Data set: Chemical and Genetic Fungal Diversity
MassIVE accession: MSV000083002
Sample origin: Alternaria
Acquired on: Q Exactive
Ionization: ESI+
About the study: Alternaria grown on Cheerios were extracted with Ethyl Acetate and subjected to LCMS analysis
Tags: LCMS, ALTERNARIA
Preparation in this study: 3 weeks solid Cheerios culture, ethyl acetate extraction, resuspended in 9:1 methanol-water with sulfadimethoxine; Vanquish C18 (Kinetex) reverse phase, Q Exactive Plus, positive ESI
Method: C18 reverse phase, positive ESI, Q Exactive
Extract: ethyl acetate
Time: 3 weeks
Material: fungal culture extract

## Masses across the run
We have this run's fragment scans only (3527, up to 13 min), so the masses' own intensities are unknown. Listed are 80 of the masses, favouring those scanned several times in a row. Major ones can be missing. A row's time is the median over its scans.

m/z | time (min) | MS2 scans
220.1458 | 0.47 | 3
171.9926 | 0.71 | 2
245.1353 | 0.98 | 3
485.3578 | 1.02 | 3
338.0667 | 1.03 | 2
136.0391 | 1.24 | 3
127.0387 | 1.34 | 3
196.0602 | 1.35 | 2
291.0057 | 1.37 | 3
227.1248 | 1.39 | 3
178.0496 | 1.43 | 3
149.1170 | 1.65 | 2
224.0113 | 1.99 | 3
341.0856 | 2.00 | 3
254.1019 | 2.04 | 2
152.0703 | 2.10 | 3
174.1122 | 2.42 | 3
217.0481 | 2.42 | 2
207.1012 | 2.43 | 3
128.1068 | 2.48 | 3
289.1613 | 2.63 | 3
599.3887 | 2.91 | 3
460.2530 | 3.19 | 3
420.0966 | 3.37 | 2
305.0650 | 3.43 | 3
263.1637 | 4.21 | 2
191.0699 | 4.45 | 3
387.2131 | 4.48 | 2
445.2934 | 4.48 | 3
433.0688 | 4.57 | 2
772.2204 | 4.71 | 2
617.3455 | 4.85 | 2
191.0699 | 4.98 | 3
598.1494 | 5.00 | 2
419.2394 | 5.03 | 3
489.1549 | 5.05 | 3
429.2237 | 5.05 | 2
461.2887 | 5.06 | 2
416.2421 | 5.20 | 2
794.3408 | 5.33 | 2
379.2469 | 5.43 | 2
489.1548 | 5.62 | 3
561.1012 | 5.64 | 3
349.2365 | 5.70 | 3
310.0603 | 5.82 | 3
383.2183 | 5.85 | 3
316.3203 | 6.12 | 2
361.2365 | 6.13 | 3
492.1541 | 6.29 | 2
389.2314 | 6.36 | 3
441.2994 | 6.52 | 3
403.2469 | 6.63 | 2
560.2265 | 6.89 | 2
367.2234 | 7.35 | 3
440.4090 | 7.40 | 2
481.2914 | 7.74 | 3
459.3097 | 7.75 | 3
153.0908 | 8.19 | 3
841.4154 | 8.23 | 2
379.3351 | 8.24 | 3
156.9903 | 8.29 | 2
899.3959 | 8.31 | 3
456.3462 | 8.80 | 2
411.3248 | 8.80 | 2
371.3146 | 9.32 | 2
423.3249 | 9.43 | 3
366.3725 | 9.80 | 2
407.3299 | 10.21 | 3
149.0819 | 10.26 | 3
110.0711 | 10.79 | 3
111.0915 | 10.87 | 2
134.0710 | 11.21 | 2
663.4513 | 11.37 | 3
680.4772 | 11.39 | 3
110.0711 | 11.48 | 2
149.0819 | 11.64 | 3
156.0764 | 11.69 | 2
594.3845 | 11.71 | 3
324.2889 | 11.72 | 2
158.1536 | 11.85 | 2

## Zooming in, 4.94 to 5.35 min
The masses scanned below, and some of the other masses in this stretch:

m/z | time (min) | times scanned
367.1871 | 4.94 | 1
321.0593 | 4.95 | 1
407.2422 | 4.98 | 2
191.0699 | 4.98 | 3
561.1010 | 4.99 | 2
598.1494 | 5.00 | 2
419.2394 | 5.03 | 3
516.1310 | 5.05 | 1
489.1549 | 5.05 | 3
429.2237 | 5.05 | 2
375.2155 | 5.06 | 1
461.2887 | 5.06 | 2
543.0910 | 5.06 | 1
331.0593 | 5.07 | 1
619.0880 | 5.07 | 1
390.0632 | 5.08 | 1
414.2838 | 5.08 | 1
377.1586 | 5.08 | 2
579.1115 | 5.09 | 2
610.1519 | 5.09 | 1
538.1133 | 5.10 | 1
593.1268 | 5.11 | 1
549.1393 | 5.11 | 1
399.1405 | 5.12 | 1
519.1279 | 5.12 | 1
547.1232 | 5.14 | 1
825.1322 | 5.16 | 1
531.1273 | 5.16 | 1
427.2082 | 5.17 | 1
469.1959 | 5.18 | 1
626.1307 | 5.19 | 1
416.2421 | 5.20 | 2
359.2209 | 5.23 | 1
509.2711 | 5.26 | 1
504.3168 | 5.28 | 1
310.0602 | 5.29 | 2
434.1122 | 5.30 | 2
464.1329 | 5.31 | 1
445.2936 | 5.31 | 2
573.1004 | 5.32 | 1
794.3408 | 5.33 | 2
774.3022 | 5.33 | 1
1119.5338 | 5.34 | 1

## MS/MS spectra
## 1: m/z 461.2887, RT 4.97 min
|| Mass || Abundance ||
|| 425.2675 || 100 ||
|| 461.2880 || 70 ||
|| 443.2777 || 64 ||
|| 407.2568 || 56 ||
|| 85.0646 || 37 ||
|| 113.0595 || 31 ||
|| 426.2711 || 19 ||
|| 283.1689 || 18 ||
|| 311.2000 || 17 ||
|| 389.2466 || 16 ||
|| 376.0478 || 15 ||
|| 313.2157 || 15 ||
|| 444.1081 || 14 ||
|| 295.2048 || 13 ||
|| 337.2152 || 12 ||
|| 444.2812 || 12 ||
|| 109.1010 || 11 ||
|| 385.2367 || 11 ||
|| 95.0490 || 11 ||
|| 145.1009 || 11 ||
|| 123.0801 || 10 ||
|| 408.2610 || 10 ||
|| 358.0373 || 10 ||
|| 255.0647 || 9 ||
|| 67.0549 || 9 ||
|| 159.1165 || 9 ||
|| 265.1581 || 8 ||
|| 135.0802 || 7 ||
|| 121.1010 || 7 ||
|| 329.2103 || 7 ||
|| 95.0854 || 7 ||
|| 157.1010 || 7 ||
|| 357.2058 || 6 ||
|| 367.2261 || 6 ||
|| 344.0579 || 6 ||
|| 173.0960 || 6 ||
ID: Composition C27H41O6+; not identified further.
Peaks: 67.0549 C5H7+; 85.0646 C5H9O+; 95.0490 C6H7O+; 95.0854 C7H11+; 109.1010 C8H13+; 113.0595 C6H9O2+; 121.1010 C9H13+; 123.0801 C8H11O+; 135.0802 C9H11O+; 145.1009 C11H13+; 157.1010 C12H13+; 159.1165 C12H15+; 173.0960 C12H13O+; 283.1689 C19H23O2+ (loss of C8H18O4); 295.2048 C21H27O+ (loss of C6H14O5); 311.2000 C21H27O2+ (loss of C6H14O4); 313.2157 C21H29O2+ (loss of C6H12O4); 329.2103 C21H29O3+ (loss of C6H12O3); 357.2058 C22H29O4+ (loss of C5H12O2); 367.2261 C24H31O3+; 385.2367 C24H33O4+ (loss of C3H8O2); 389.2466 C27H33O2+; 407.2568 C27H35O3+ (loss of 3 H2O); 425.2675 C27H37O4+ (loss of 2 H2O); 443.2777 C27H39O5+ (loss of H2O); 461.2880 precursor

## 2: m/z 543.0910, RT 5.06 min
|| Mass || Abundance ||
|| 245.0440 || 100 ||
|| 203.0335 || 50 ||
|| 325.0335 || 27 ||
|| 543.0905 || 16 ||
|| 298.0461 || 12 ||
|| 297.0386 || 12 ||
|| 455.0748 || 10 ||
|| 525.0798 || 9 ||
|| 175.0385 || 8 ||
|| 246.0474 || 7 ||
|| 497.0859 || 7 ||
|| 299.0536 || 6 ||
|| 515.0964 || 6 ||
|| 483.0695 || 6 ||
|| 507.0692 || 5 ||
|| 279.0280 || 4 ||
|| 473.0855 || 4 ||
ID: Ion C29H19O11+, likely [M+H]+ of C29H18O11; structure open.
Peaks: 175.0385 C10H7O3+; 203.0335 C11H7O4+; 245.0440 C13H9O5+; 297.0386 C16H9O6+; 298.0461 C16H10O6+•; 299.0536 C16H11O6+; 325.0335 C17H9O7+; 455.0748 C26H15O8+ (loss of C3H4O3); 473.0855 C26H17O9+ (loss of C3H2O2); 483.0695 C27H15O9+ (loss of C2H4O2); 497.0859 C28H17O9+ (loss of CH2O2); 507.0692 C29H15O9+ (loss of 2 H2O); 515.0964 C28H19O10+ (loss of CO); 525.0798 C29H17O10+ (loss of H2O); 543.0905 precursor

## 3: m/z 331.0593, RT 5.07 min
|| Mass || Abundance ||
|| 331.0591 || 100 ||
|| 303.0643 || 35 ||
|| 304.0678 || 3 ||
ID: Tentative composition C20H11O5+.
Peaks: 303.0643 C19H11O4+ (loss of CO); 331.0591 precursor
Chance of each structure for C20H10O5 [M+H]+: O=C1C(O)=c2c(c3ccc(=O)c4c(O)ccc2c4-3)-c2cccc(O)c21 (0.25); none of these (0.75)

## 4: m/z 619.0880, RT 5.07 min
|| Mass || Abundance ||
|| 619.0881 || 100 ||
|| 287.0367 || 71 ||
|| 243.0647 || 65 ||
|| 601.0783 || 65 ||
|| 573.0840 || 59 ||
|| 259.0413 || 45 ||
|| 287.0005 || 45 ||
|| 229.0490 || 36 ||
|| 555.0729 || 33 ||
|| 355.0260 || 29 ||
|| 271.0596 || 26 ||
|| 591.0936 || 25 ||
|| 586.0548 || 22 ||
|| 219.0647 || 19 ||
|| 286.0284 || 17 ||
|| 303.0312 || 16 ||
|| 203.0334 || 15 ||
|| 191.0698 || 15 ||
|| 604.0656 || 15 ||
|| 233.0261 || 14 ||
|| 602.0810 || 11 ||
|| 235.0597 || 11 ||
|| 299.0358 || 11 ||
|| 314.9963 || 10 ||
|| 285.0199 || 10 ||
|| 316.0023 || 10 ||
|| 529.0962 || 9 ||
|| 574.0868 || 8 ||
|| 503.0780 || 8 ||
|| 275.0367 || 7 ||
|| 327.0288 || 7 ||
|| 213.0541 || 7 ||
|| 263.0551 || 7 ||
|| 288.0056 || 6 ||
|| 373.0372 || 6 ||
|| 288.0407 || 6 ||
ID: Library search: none. Ranked ion formulas (unconfirmed): C25H24NaO17+, score 0.36. Mass differences fit H2O to 601.0783, CO to 591.0936, CH2O2 to 573.0840, CH2O2 + H2O to 555.0729.

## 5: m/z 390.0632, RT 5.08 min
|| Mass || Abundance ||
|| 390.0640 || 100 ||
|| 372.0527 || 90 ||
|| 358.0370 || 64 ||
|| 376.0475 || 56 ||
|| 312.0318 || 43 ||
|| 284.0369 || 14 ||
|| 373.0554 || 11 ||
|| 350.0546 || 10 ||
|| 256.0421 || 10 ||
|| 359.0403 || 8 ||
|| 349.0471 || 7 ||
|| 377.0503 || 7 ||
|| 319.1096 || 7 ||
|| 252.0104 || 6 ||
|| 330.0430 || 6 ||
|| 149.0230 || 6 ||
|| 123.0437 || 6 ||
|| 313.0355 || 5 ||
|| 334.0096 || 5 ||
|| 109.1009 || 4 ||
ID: Ion C18H16NO7S+, likely [M+H]+ of C18H15NO7S; structure open.
Peaks: 123.0437 C7H7O2+; 149.0230 C8H5O3+; 256.0421 C14H10NO2S+ (loss of C4H6O5); 284.0369 C15H10NO3S+ (loss of C3H6O4); 312.0318 C16H10NO4S+ (loss of C2H6O3); 330.0430 C16H12NO5S+ (loss of C2H4O2); 358.0370 C17H12NO6S+ (loss of CH4O); 372.0527 C18H14NO6S+ (loss of H2O); 376.0475 C17H14NO7S+ (loss of CH2); 390.0640 precursor

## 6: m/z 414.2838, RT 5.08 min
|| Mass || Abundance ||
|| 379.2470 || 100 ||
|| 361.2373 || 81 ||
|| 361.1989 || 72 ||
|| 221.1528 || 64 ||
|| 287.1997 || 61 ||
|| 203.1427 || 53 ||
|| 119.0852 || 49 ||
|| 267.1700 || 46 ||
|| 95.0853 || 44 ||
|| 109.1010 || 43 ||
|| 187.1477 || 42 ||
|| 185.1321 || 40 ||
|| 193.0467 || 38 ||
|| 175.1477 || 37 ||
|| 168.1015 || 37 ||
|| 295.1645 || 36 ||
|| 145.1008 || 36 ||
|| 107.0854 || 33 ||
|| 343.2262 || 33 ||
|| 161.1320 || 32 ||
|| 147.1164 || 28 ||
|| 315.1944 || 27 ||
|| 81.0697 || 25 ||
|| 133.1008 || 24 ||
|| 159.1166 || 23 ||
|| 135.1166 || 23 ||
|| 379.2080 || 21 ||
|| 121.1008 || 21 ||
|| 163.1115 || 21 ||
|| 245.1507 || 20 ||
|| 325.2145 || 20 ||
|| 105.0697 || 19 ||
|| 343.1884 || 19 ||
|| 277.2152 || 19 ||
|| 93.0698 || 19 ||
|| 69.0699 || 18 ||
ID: Composition C22H40NO6+; not identified further.
Peaks: 69.0699 C5H9+; 81.0697 C6H9+; 93.0698 C7H9+; 95.0853 C7H11+; 105.0697 C8H9+; 107.0854 C8H11+; 109.1010 C8H13+; 119.0852 C9H11+; 121.1008 C9H13+; 133.1008 C10H13+; 135.1166 C10H15+; 145.1008 C11H13+; 147.1164 C11H15+; 159.1166 C12H15+; 161.1320 C12H17+; 163.1115 C11H15O+; 168.1015 C9H14NO2+; 175.1477 C13H19+; 185.1321 C14H17+; 187.1477 C14H19+; 203.1427 C14H19O+; 221.1528 C14H21O2+ (loss of C8H19NO4); 277.2152 C18H29O2+ (loss of C4H11NO4); 287.1997 C19H27O2+; 315.1944 C20H27O3+; 325.2145 C22H29O2+; 343.2262 C22H31O3+; 361.2373 C22H33O4+ (loss of 2 H2O + NH3); 379.2470 C22H35O5+ (loss of H2O + NH3)

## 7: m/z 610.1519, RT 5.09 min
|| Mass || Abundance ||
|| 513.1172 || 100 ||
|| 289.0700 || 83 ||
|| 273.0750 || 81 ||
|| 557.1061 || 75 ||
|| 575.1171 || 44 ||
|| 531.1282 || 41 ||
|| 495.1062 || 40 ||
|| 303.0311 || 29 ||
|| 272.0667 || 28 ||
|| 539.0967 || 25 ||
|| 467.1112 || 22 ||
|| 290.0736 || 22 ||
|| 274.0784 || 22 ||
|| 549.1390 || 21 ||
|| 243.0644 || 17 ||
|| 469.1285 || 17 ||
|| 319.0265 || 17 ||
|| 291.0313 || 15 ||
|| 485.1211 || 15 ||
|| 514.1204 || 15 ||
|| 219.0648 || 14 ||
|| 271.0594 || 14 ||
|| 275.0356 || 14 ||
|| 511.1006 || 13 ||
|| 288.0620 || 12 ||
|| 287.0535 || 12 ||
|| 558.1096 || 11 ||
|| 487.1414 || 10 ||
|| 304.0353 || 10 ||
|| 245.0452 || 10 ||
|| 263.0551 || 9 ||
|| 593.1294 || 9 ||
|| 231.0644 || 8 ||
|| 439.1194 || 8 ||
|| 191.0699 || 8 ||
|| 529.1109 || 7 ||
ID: Tentative composition C30H28NO13+. Another ion of the same compound would help confirm this.
Peaks: 191.0699 C11H11O3+; 219.0648 C12H11O4+; 231.0644 C13H11O4+; 243.0644 C14H11O4+; 263.0551 C13H11O6+; 271.0594 C15H11O5+; 272.0667 C15H12O5+•; 273.0750 C15H13O5+; 287.0535 C15H11O6+; 288.0620 C15H12O6+•; 289.0700 C15H13O6+; 467.1112 C28H19O7+; 469.1285 C28H21O7+ (loss of C2H7NO6); 485.1211 C28H21O8+ (loss of C2H7NO5); 495.1062 C29H19O8+; 511.1006 C29H19O9+; 513.1172 C29H21O9+; 529.1109 C29H21O10+; 531.1282 C29H23O10+ (loss of CH5NO3); 539.0967 C30H19O10+; 549.1390 C29H25O11+ (loss of CH3NO2); 557.1061 C30H21O11+ (loss of 2 H2O + NH3); 575.1171 C30H23O12+ (loss of H2O + NH3); 593.1294 C30H25O13+ (loss of NH3)

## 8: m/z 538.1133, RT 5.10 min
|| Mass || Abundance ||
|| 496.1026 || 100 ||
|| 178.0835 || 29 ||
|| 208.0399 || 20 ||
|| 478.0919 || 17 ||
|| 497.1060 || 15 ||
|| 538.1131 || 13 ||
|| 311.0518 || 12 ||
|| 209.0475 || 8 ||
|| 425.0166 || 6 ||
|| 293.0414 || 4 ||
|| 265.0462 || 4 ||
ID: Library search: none. No confident formula. Mass differences fit C2H2O to 496.1026, C2H4O2 to 478.0919.

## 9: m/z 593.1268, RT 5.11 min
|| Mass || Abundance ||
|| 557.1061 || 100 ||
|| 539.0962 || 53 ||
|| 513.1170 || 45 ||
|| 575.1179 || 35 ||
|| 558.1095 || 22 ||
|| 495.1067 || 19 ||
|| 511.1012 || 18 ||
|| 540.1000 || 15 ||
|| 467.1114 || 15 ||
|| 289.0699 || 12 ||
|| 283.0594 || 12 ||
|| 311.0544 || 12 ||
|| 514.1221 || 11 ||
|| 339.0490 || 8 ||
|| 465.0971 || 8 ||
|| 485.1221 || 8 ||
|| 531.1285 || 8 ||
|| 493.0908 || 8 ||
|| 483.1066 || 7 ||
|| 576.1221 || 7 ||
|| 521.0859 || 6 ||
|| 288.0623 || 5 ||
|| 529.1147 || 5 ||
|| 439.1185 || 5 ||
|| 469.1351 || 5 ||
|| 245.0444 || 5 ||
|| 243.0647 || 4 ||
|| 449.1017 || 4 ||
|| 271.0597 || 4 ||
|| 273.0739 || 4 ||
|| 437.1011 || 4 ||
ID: Ion C30H25O13+, likely [M+H]+ of C30H24O13; structure open.
Peaks: 243.0647 C14H11O4+; 245.0444 C13H9O5+; 271.0597 C15H11O5+; 283.0594 C16H11O5+; 289.0699 C15H13O6+; 311.0544 C17H11O6+; 339.0490 C18H11O7+; 437.1011 C27H17O6+ (loss of C3H8O7); 449.1017 C28H17O6+; 465.0971 C28H17O7+; 467.1114 C28H19O7+ (loss of C2H6O6); 483.1066 C28H19O8+ (loss of C2H6O5); 485.1221 C28H21O8+ (loss of C2H4O5); 493.0908 C29H17O8+; 495.1067 C29H19O8+; 511.1012 C29H19O9+; 513.1170 C29H21O9+ (loss of CH4O4); 521.0859 C30H17O9+; 531.1285 C29H23O10+ (loss of CH2O3); 539.0962 C30H19O10+ (loss of 3 H2O); 557.1061 C30H21O11+ (loss of 2 H2O); 575.1179 C30H23O12+ (loss of H2O)

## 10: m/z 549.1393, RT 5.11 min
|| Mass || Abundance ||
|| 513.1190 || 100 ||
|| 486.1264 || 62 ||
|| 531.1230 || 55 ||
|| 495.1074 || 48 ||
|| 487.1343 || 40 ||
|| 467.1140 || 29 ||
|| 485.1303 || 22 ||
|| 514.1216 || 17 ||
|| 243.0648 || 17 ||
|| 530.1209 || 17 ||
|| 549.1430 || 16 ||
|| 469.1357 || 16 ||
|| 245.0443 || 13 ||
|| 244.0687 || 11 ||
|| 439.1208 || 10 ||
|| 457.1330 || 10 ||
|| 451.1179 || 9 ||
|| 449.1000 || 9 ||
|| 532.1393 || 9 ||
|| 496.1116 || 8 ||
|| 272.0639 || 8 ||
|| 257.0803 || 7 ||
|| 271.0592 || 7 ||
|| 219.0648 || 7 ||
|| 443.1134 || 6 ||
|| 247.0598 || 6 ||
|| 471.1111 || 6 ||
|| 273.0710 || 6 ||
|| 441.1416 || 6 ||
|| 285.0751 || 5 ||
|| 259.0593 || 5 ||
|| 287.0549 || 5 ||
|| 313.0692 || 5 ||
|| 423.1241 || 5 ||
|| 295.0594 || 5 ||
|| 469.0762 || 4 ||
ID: Ion C29H25O11+, likely [M+H]+ of C29H24O11; structure open.

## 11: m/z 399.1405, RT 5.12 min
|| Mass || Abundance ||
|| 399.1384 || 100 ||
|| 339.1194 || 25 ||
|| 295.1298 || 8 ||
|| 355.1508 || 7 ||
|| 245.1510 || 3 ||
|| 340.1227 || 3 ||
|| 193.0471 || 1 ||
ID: Ion C20H24NaO7+, likely [M+Na]+ of C20H24O7; structure open.
Peaks: 193.0471 C8H10NaO4+; 295.1298 C17H20NaO3+ (loss of C3H4O4); 339.1194 C18H20NaO5+ (loss of C2H4O2); 355.1508 C19H24NaO5+ (loss of CO2); 399.1384 precursor

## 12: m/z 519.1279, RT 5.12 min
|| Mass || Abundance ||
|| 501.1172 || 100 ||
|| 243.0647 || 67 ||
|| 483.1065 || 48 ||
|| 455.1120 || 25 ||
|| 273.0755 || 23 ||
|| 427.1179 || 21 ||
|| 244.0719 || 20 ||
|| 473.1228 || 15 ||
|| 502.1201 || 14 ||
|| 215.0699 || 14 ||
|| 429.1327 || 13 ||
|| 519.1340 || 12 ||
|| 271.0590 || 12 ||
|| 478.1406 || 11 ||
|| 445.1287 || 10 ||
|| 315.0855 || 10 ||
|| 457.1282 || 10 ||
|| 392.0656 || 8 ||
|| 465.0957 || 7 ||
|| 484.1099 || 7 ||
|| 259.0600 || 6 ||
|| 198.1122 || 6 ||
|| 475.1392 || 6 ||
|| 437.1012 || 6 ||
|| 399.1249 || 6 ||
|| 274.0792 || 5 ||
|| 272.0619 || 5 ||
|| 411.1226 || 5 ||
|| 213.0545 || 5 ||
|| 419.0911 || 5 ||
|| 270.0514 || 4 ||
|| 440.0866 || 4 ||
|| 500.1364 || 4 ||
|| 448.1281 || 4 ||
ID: Composition C28H23O10+; not identified further.
Peaks: 213.0545 C13H9O3+; 215.0699 C13H11O3+; 243.0647 C14H11O4+; 244.0719 C14H12O4+•; 259.0600 C14H11O5+; 271.0590 C15H11O5+; 273.0755 C15H13O5+; 315.0855 C17H15O6+; 411.1226 C26H19O5+ (loss of C2H4O5); 419.0911 C27H15O5+; 427.1179 C26H19O6+ (loss of C2H4O4); 429.1327 C26H21O6+ (loss of C2H2O4); 437.1012 C27H17O6+; 445.1287 C26H21O7+ (loss of C2H2O3); 455.1120 C27H19O7+ (loss of CH2O2 + H2O); 457.1282 C27H21O7+ (loss of CH2O3); 465.0957 C28H17O7+ (loss of 3 H2O); 473.1228 C27H21O8+ (loss of CH2O2); 475.1392 C27H23O8+ (loss of CO2); 483.1065 C28H19O8+ (loss of 2 H2O); 501.1172 C28H21O9+ (loss of H2O)

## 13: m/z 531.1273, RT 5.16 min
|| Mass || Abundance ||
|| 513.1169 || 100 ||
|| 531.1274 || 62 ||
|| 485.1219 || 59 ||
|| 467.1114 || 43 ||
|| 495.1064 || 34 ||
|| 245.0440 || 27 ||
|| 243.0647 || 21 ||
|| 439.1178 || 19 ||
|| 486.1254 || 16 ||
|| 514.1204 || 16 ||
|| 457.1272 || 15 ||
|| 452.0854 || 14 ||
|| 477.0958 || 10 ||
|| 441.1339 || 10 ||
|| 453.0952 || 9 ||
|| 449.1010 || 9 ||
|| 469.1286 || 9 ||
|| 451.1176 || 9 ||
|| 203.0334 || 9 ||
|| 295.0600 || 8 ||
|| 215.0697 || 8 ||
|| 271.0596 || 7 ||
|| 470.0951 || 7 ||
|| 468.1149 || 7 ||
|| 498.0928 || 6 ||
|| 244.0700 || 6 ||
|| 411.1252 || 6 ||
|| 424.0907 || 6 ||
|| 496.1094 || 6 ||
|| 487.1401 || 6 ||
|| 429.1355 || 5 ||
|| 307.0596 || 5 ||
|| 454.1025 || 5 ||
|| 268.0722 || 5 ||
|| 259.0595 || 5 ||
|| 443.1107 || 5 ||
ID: Comes out with scan 10, and the two masses fit one molecule, C29H24O11, as [M+H]+ there and [M+H-H2O]+ here. The ion is then C29H23O10+.
Peaks: 203.0334 C11H7O4+; 215.0697 C13H11O3+; 243.0647 C14H11O4+; 245.0440 C13H9O5+; 259.0595 C14H11O5+; 271.0596 C15H11O5+; 295.0600 C17H11O5+; 307.0596 C18H11O5+; 439.1178 C27H19O6+ (loss of C2H4O4); 441.1339 C27H21O6+ (loss of C2H2O4); 443.1107 C26H19O7+ (loss of C3H4O3); 449.1010 C28H17O6+; 451.1176 C28H19O6+ (loss of CH4O4); 453.0952 C27H17O7+ (loss of C2H6O3); 457.1272 C27H21O7+ (loss of C2H2O3); 467.1114 C28H19O7+ (loss of CH2O2 + H2O); 469.1286 C28H21O7+ (loss of CH2O3); 477.0958 C29H17O7+ (loss of 3 H2O); 485.1219 C28H21O8+ (loss of CH2O2); 495.1064 C29H19O8+ (loss of 2 H2O); 513.1169 C29H21O9+ (loss of H2O); 531.1274 precursor

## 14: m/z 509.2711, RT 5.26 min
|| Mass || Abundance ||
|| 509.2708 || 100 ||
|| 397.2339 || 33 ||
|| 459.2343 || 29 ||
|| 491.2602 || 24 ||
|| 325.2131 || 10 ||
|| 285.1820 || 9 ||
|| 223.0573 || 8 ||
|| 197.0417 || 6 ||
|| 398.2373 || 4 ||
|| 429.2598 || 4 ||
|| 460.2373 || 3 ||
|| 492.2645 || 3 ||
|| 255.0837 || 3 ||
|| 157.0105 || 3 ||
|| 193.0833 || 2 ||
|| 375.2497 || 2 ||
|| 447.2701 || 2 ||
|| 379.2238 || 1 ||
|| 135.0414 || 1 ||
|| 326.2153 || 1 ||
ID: Ion C25H42NaO9+, likely [M+Na]+ of C25H42O9; structure open.
Peaks: 135.0414 C6H8NaO2+; 157.0105 C4H6NaO5+; 193.0833 C9H14NaO3+; 197.0417 C7H10NaO5+; 223.0573 C9H12NaO5+; 255.0837 C10H16NaO6+; 285.1820 C17H26NaO2+; 325.2131 C20H30NaO2+ (loss of C5H12O7); 375.2497 C21H36NaO4+ (loss of C4H6O5); 429.2598 C24H38NaO5+ (loss of CH4O4); 447.2701 C24H40NaO6+ (loss of CH2O3); 491.2602 C25H40NaO8+ (loss of H2O); 509.2708 precursor

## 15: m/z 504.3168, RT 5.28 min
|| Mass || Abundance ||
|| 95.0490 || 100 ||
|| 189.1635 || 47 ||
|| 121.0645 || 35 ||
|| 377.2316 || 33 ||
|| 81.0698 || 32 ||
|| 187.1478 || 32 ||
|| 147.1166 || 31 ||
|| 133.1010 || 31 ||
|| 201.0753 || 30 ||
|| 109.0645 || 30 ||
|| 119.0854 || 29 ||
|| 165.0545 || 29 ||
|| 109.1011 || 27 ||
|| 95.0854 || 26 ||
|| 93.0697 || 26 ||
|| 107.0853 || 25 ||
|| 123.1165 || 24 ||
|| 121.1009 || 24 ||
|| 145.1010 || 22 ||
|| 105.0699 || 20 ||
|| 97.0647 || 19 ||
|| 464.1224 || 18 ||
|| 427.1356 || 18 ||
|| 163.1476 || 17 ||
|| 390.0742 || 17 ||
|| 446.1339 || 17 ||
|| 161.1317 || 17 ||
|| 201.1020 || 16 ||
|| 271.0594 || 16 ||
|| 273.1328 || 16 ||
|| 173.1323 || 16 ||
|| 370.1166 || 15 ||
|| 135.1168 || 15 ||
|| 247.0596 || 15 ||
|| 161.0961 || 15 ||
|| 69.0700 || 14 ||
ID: Comes out with scan 14, and together they fit one molecule, C25H42O9, as [M+Na]+ there and [M+NH4]+ here. So this ion is probably C25H46NO9+.
Peaks: 69.0700 C5H9+; 81.0698 C6H9+; 93.0697 C7H9+; 95.0490 C6H7O+; 95.0854 C7H11+; 97.0647 C6H9O+; 105.0699 C8H9+; 107.0853 C8H11+; 109.0645 C7H9O+; 109.1011 C8H13+; 119.0854 C9H11+; 121.0645 C8H9O+; 121.1009 C9H13+; 123.1165 C9H15+; 133.1010 C10H13+; 135.1168 C10H15+; 145.1010 C11H13+; 147.1166 C11H15+; 161.0961 C11H13O+; 161.1317 C12H17+; 163.1476 C12H19+; 165.0545 C9H9O3+; 173.1323 C13H17+; 187.1478 C14H19+; 189.1635 C14H21+; 201.0753 C9H13O5+; 247.0596 C13H11O5+; 273.1328 C13H21O6+; 377.2316 C22H33O5+

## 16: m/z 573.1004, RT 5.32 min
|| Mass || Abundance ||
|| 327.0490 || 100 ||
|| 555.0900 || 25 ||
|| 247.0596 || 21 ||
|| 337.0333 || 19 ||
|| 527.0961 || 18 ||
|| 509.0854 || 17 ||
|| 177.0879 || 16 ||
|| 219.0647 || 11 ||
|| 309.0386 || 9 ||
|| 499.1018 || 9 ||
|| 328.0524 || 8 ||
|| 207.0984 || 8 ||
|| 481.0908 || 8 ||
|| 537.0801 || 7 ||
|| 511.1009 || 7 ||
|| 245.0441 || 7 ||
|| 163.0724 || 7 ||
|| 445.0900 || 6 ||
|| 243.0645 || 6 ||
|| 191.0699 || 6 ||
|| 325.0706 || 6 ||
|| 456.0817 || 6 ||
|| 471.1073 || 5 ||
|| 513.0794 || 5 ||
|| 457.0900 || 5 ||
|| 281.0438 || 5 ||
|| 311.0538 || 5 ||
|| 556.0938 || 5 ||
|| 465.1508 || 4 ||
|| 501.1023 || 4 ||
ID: Tentative composition C30H21O12+.
Peaks: 191.0699 C11H11O3+; 219.0647 C12H11O4+; 243.0645 C14H11O4+; 245.0441 C13H9O5+; 247.0596 C13H11O5+; 281.0438 C16H9O5+; 309.0386 C17H9O6+; 311.0538 C17H11O6+; 325.0706 C18H13O6+; 327.0490 C17H11O7+; 445.0900 C25H17O8+ (loss of C5H4O4); 457.0900 C26H17O8+ (loss of C4H4O4); 471.1073 C27H19O8+ (loss of C3H2O4); 481.0908 C28H17O8+ (loss of C2H4O4); 499.1018 C28H19O9+ (loss of C2H2O3); 509.0854 C29H17O9+ (loss of CH2O2 + H2O); 511.1009 C29H19O9+ (loss of CH2O3); 513.0794 C28H17O10+ (loss of C2H4O2); 527.0961 C29H19O10+ (loss of CH2O2); 537.0801 C30H17O10+ (loss of 2 H2O); 555.0900 C30H19O11+ (loss of H2O)

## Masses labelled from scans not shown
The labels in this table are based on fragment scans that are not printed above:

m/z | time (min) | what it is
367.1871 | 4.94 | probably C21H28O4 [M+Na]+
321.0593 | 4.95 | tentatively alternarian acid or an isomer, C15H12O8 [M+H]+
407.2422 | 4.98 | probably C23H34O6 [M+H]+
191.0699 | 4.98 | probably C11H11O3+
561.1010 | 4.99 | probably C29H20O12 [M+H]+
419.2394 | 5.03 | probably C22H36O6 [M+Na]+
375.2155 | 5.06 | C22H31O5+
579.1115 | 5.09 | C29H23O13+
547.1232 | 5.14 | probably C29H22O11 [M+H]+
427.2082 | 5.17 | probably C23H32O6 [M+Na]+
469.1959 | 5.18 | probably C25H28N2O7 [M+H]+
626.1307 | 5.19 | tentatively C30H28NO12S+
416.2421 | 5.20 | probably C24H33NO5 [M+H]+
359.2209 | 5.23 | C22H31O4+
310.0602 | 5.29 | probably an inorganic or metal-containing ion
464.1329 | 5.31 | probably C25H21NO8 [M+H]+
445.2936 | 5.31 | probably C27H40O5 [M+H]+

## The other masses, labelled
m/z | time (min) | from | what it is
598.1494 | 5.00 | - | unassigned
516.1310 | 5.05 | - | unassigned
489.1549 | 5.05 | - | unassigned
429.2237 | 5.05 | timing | probably [M+Na]+ of the molecule that gives 407.2422 (C23H34O6)
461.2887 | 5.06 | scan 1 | C27H41O6+
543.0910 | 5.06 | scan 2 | probably C29H18O11 [M+H]+
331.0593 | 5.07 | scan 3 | tentatively C20H11O5+
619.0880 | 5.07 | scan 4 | unassigned
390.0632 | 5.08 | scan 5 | probably C18H15NO7S [M+H]+
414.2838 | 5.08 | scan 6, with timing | probably [M+NH4]+ of the molecule that gives 419.2394 (C22H36O6)
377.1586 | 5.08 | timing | probably [M+H]+ of the molecule that gives 399.1405 (C20H24O7)
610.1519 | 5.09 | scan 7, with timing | probably [M+NH4]+ of the molecule that gives 593.1268 (C30H24O13)
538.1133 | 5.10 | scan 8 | unassigned
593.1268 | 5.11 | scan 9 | probably C30H24O13 [M+H]+
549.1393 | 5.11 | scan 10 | probably C29H24O11 [M+H]+
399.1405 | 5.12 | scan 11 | probably C20H24O7 [M+Na]+
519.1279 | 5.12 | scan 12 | C28H23O10+
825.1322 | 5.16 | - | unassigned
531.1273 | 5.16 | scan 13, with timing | probably [M+H-H2O]+ of the molecule that gives 549.1393 (C29H24O11)
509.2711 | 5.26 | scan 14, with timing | probably [M+Na]+ of the molecule that gives 504.3168 (C25H42O9)
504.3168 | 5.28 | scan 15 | probably C25H42O9 [M+NH4]+
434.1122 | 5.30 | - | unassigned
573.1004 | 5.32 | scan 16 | tentatively C30H21O12+
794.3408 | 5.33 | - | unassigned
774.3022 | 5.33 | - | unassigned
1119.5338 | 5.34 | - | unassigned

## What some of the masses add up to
- At 4.98 min, 2 masses probably come from one molecule, C23H34O6: 407.2422 [M+H]+ and 429.2237 [M+Na]+.
- At 5.03 min, 2 masses probably come from one molecule, C22H36O6: 419.2394 [M+Na]+ and 414.2838 [M+NH4]+.
- At 5.11 min, 2 masses probably come from one molecule, C30H24O13: 593.1268 [M+H]+ and 610.1519 [M+NH4]+.
- At 5.11 min, 2 masses probably come from one molecule, C29H24O11: 549.1393 [M+H]+ and 531.1273 [M+H-H2O]+.
- At 5.12 min, 2 masses probably come from one molecule, C20H24O7: 399.1405 [M+Na]+ and 377.1586 [M+H]+.
- At 5.28 min, 2 masses probably come from one molecule, C25H42O9: 504.3168 [M+NH4]+ and 509.2711 [M+Na]+.